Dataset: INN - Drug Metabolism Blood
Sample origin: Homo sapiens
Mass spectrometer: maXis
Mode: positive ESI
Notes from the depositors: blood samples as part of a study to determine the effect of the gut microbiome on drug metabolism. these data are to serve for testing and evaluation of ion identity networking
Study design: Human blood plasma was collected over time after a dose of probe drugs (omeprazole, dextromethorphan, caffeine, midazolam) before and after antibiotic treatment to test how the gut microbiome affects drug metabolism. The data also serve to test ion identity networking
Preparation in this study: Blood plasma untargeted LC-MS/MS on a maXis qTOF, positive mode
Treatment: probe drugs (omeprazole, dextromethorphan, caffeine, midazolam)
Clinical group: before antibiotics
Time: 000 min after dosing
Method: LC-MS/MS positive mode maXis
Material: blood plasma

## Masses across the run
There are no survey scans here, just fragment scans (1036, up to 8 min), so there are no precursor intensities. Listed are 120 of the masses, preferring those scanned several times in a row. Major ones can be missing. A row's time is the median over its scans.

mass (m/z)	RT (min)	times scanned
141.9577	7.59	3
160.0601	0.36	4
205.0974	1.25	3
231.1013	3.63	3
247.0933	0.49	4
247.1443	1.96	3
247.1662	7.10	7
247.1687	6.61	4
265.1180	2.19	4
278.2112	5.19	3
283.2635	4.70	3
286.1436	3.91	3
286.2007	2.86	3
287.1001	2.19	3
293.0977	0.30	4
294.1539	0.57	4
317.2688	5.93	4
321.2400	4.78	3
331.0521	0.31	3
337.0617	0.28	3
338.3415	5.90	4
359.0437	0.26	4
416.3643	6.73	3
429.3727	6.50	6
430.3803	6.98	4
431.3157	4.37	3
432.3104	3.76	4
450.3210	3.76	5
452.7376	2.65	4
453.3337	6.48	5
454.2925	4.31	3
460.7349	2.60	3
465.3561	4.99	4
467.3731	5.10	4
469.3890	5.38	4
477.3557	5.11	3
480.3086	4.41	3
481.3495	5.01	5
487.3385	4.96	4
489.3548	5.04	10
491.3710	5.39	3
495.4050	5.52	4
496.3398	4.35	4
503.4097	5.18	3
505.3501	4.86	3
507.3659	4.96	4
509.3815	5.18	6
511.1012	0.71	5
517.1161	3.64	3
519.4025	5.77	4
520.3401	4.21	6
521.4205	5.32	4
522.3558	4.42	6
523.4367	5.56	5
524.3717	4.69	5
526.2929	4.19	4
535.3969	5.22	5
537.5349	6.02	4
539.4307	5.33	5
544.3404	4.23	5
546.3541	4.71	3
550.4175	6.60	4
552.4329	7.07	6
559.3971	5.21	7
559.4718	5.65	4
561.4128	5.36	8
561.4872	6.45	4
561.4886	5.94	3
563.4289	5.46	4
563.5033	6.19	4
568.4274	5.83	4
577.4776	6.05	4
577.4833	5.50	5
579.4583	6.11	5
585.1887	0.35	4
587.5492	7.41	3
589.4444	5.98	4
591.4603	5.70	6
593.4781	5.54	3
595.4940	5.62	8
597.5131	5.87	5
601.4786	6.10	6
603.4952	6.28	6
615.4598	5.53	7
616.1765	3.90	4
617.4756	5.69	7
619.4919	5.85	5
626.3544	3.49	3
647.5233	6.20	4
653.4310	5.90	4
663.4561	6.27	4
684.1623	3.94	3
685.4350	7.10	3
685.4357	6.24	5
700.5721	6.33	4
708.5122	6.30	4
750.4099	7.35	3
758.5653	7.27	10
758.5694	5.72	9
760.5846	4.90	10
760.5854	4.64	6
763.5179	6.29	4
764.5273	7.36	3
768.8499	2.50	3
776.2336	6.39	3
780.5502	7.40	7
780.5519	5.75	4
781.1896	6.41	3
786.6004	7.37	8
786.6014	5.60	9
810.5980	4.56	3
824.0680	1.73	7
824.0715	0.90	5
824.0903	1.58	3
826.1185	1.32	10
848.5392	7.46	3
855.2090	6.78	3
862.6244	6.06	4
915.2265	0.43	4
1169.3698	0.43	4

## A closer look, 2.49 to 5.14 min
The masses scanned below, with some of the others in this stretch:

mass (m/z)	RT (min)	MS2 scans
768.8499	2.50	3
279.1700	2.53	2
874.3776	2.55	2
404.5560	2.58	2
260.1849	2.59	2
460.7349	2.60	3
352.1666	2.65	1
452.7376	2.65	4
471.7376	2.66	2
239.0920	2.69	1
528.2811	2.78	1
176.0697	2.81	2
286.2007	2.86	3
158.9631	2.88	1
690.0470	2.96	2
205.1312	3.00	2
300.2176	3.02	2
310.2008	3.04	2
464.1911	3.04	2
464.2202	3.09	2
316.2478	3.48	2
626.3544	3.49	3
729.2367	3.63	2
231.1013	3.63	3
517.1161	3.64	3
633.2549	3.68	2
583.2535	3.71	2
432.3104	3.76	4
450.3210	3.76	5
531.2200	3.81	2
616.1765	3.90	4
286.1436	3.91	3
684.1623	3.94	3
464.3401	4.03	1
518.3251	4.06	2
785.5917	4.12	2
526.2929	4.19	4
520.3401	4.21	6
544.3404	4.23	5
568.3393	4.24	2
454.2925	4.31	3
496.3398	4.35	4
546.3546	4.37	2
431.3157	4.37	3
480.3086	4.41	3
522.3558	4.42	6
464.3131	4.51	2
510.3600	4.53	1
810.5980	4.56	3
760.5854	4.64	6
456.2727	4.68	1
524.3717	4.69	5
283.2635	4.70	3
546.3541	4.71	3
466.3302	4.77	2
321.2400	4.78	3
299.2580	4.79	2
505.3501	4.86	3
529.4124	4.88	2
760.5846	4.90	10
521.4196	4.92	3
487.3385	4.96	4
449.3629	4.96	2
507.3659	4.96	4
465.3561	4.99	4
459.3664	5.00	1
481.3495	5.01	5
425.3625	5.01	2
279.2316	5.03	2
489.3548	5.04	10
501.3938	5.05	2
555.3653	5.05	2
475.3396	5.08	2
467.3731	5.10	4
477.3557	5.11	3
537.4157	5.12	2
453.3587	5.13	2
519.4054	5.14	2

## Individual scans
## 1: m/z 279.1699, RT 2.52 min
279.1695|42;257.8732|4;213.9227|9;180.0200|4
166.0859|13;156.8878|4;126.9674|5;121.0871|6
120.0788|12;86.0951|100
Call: Tentative composition C15H23N2O3+. This scan alone may not settle the call.

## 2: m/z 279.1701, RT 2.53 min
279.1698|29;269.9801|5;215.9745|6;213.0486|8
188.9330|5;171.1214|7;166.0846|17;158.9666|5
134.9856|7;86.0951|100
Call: Ion C15H23N2O3+, likely [M+H]+ of C15H22N2O3; structure open.

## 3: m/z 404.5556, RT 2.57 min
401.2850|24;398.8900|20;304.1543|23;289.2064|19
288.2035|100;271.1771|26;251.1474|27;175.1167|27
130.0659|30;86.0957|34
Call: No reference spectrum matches. No formula scored well. Small ions: 86.0957 C5H12N+.

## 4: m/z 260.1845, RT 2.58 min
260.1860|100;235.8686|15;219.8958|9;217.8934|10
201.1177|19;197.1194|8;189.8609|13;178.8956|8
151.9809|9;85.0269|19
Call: Tentative composition C13H26NO4+. This scan alone may not settle the call.

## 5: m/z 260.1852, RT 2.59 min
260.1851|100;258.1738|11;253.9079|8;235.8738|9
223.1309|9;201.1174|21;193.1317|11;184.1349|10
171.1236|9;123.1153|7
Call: Tentative composition C13H26NO4+. This scan alone may not settle the call.

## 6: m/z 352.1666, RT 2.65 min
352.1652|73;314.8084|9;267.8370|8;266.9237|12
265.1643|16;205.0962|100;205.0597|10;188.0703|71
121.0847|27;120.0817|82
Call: [M+H]+ of C20H21N3O3; a weak lead is H-phe-trp-oh, NC(Cc1ccccc1)C(=O)NC(Cc1c[nH]c2ccccc12)C(=O)O or something close to it. This scan alone may not settle the call.
Candidates for C20H21N3O3 [M+H]+, with the chance of each:
- H-phe-trp-oh, NC(Cc1ccccc1)C(=O)NC(Cc1c[nH]c2ccccc12)C(=O)O: 0.36
- none of these: 0.64

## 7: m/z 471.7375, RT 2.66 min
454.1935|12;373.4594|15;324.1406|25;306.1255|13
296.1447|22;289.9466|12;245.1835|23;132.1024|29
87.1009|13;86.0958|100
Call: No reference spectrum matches. No formula scored well. Small ions: 132.1024 C6H14NO2+, 86.0958 C5H12N+.

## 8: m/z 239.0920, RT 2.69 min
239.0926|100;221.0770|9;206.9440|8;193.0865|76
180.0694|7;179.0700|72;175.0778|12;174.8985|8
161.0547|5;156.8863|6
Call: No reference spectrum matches. No formula scored well. Mass differences fit CH2O2 to 193.0865, C2H4O2 to 179.0700.

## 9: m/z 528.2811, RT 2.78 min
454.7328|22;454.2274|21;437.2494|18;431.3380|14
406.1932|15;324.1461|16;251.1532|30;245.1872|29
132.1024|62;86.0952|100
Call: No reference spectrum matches. No formula scored well. Small ions: 132.1024 C6H14NO2+, 86.0952 C5H12N+.

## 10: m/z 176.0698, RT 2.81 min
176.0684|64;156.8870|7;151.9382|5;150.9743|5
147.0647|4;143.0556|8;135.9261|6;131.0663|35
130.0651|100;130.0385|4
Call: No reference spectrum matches. No formula scored well. Mass differences fit CH2O2 to 130.0651. Small ions: 130.0651 C9H8N+.

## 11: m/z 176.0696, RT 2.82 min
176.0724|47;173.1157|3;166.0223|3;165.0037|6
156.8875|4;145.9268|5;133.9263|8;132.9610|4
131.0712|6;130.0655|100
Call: Ion C10H10NO2+, likely [M+H]+ of C10H9NO2; structure open.
Candidates for C10H9NO2 [M+H]+, with the chance of each:
- Indole-3-acetic acid, O=C(O)Cc1c[nH]c2ccccc12: 0.31
- none of these: 0.69

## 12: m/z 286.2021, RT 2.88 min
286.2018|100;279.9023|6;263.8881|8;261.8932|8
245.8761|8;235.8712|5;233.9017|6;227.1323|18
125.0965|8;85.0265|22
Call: Ion formula C15H28NO4+; adduct and structure open. This scan alone may not settle the call.

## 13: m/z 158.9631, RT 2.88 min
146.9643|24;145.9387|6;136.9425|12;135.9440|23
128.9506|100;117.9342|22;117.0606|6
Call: Likely salt cluster ion.

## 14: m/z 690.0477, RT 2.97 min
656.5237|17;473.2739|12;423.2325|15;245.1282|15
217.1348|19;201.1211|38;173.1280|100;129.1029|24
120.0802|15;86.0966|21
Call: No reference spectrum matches. No formula scored well. Small ions: 120.0802 C8H10N+, 86.0966 C5H12N+.

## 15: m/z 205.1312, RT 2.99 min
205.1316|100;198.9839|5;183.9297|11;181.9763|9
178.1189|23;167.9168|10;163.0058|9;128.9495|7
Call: Ion formula C10H18N2NaO+; adduct and structure open. This scan alone may not settle the call.

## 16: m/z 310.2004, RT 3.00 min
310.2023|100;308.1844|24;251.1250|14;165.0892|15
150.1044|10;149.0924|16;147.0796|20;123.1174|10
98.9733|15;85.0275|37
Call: Peaks explained: 147.0796 C10H11O+, 123.1174 C9H15+, 85.0275 C4H5O2+. Tentative composition C17H28NO4+.

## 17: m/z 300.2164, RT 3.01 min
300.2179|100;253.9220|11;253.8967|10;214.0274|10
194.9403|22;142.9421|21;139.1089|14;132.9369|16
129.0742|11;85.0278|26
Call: Tentative composition C16H30NO4+.

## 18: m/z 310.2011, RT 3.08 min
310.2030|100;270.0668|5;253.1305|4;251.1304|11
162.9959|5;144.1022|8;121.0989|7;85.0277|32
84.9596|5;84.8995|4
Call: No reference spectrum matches. No formula scored well. Small ions: 144.1022 C7H14NO2+, 85.0277 C4H5O2+.

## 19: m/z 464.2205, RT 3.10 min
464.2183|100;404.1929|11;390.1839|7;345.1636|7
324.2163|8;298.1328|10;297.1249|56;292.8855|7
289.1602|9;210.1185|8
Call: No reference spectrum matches. Formula candidates: C23H34N3O5S+, score 0.09.

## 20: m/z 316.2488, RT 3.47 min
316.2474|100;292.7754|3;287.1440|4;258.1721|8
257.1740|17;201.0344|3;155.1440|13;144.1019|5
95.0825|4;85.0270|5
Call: Ion formula C17H34NO4+; adduct and structure open.

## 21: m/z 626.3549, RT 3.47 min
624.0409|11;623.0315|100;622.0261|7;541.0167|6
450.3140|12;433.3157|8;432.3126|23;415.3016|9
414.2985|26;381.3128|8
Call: Assigned ions: 414.2985 C26H40NO3+, 381.3128 C27H41O+. Tentative composition C32H52NO11+. Some main peaks are unassigned, so the spectrum may be mixed.

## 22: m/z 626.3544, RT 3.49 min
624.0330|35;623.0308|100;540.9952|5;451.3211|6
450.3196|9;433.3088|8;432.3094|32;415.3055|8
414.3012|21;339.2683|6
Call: Tentative composition C32H52NO11+. Some main peaks are unassigned, so the spectrum may be mixed.

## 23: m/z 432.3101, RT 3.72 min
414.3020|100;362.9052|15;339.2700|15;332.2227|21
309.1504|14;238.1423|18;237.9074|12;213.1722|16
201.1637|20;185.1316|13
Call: Ion formula C26H42NO4+; adduct and structure open.

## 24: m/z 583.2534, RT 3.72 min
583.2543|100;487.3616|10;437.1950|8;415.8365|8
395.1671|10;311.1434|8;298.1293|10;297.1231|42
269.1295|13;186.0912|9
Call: Assigned ions: 297.1231 C17H17N2O3+, 186.0912 C12H12NO+. Tentative composition C33H35N4O6+.

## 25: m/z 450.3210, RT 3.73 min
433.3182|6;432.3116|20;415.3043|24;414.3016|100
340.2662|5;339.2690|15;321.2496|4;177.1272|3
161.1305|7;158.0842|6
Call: Ion formula C26H44NO5+; adduct and structure open. This scan alone may not settle the call.

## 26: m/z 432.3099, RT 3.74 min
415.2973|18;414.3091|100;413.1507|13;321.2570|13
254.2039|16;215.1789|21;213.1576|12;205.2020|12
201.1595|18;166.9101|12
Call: Fragment formulas: 321.2570 C24H33+, 215.1789 C16H23+. Tentative composition C26H42NO4+. Some main peaks are unassigned, so the spectrum may be mixed.

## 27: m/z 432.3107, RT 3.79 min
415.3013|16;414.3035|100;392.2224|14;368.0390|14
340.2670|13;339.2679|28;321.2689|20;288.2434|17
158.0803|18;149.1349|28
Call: Ion formula C26H42NO4+; adduct and structure open.

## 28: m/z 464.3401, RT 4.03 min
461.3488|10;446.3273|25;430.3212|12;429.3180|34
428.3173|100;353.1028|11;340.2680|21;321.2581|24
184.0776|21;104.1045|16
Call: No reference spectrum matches. No formula scored well. Mass differences fit H2O to 446.3273, 2 H2O to 428.3173.

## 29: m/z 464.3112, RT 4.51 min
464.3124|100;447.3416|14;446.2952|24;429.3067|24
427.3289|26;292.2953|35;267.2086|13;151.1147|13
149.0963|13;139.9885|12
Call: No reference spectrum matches. No formula scored well. Small ions: 149.0963 C10H13O+.

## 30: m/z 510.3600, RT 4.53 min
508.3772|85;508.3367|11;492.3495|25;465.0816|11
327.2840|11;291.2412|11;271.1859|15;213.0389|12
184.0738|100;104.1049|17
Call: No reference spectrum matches. No formula scored well. Mass differences fit H2O to 492.3495.

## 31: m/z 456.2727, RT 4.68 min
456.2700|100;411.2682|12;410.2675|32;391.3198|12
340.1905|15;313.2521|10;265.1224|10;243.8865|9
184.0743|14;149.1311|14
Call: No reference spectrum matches. No formula scored well. Mass differences fit CH2O2 to 410.2675. Small ions: 149.1311 C11H17+.

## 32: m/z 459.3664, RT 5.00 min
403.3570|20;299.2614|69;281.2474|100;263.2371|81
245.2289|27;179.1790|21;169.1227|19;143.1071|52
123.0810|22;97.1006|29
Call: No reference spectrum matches. No formula scored well. Small ions: 169.1227 C10H17O2+, 143.1071 C8H15O2+, 97.1006 C7H13+.

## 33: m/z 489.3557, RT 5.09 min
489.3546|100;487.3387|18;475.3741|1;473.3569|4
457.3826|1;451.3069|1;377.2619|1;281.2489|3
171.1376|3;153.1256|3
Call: Ion formula C30H49O5+; adduct and structure open. This scan alone may not settle the call.

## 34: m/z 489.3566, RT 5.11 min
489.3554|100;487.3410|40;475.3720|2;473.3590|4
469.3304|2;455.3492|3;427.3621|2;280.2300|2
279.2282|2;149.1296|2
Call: Tentative composition C28H50NaO5+. This ion alone may not settle the call.

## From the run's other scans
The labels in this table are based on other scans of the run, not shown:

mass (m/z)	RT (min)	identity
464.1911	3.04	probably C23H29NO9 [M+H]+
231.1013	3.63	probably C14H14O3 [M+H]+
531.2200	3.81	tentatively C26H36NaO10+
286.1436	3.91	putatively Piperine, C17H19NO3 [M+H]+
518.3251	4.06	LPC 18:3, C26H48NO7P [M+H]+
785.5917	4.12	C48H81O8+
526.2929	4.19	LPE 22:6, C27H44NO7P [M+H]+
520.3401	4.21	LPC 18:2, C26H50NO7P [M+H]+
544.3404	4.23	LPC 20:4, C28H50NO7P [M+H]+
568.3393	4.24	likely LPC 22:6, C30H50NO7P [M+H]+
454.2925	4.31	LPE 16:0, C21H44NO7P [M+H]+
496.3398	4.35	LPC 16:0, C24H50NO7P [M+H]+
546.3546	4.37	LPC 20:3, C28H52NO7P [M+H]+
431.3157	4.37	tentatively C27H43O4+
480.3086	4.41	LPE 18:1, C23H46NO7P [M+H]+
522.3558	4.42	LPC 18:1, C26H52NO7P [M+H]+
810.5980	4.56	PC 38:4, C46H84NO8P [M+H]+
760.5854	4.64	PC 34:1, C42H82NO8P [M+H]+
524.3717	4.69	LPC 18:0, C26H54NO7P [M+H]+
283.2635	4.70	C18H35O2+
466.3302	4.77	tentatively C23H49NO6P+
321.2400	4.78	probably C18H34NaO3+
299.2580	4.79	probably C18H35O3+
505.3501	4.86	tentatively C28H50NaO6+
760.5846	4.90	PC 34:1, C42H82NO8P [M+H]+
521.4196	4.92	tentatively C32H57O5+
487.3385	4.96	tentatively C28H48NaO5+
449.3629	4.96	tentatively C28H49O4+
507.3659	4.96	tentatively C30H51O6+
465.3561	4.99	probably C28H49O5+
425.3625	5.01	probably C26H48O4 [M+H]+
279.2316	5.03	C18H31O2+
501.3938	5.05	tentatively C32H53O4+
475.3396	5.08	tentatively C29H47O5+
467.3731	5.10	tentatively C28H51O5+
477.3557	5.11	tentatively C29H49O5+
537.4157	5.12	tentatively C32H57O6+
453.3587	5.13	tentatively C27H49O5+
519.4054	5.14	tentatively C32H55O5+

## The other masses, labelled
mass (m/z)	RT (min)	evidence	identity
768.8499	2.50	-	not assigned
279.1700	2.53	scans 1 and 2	probably C15H22N2O3 [M+H]+
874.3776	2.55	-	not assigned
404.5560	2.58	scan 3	not assigned
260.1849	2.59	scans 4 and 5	tentatively C13H26NO4+
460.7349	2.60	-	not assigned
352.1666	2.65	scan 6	tentatively H-phe-trp-oh or an isomer, C20H21N3O3 [M+H]+
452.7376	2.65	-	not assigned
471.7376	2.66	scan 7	not assigned
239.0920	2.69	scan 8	not assigned
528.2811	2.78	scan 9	not assigned
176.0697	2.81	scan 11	probably C10H9NO2 [M+H]+
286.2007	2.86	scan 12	probably C15H28NO4+
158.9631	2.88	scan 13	probably a salt cluster ion
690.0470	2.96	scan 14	not assigned
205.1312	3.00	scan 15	probably C10H18N2NaO+
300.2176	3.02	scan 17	tentatively C16H30NO4+
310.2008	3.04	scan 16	tentatively C17H28NO4+
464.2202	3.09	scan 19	not assigned
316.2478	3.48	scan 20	probably C17H34NO4+
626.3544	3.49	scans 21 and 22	tentatively C32H52NO11+ (the spectrum may be mixed)
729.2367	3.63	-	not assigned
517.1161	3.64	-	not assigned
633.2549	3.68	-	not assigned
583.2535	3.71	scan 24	tentatively C33H35N4O6+
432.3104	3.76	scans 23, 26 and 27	probably C26H42NO4+
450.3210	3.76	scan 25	probably C26H44NO5+
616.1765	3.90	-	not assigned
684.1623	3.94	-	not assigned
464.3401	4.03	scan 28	not assigned
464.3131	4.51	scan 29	not assigned
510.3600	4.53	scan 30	not assigned
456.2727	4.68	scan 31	not assigned
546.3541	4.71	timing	probably [M+Na]+ of the molecule that gives 524.3717 (LPC 18:0)
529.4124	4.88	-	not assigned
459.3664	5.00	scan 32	not assigned
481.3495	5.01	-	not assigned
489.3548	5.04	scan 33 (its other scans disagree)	probably C30H49O5+
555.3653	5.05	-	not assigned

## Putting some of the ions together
- At 4.69 min, 2 masses probably come from one molecule, LPC 18:0 (C26H54NO7P): 524.3717 [M+H]+ and 546.3541 [M+Na]+.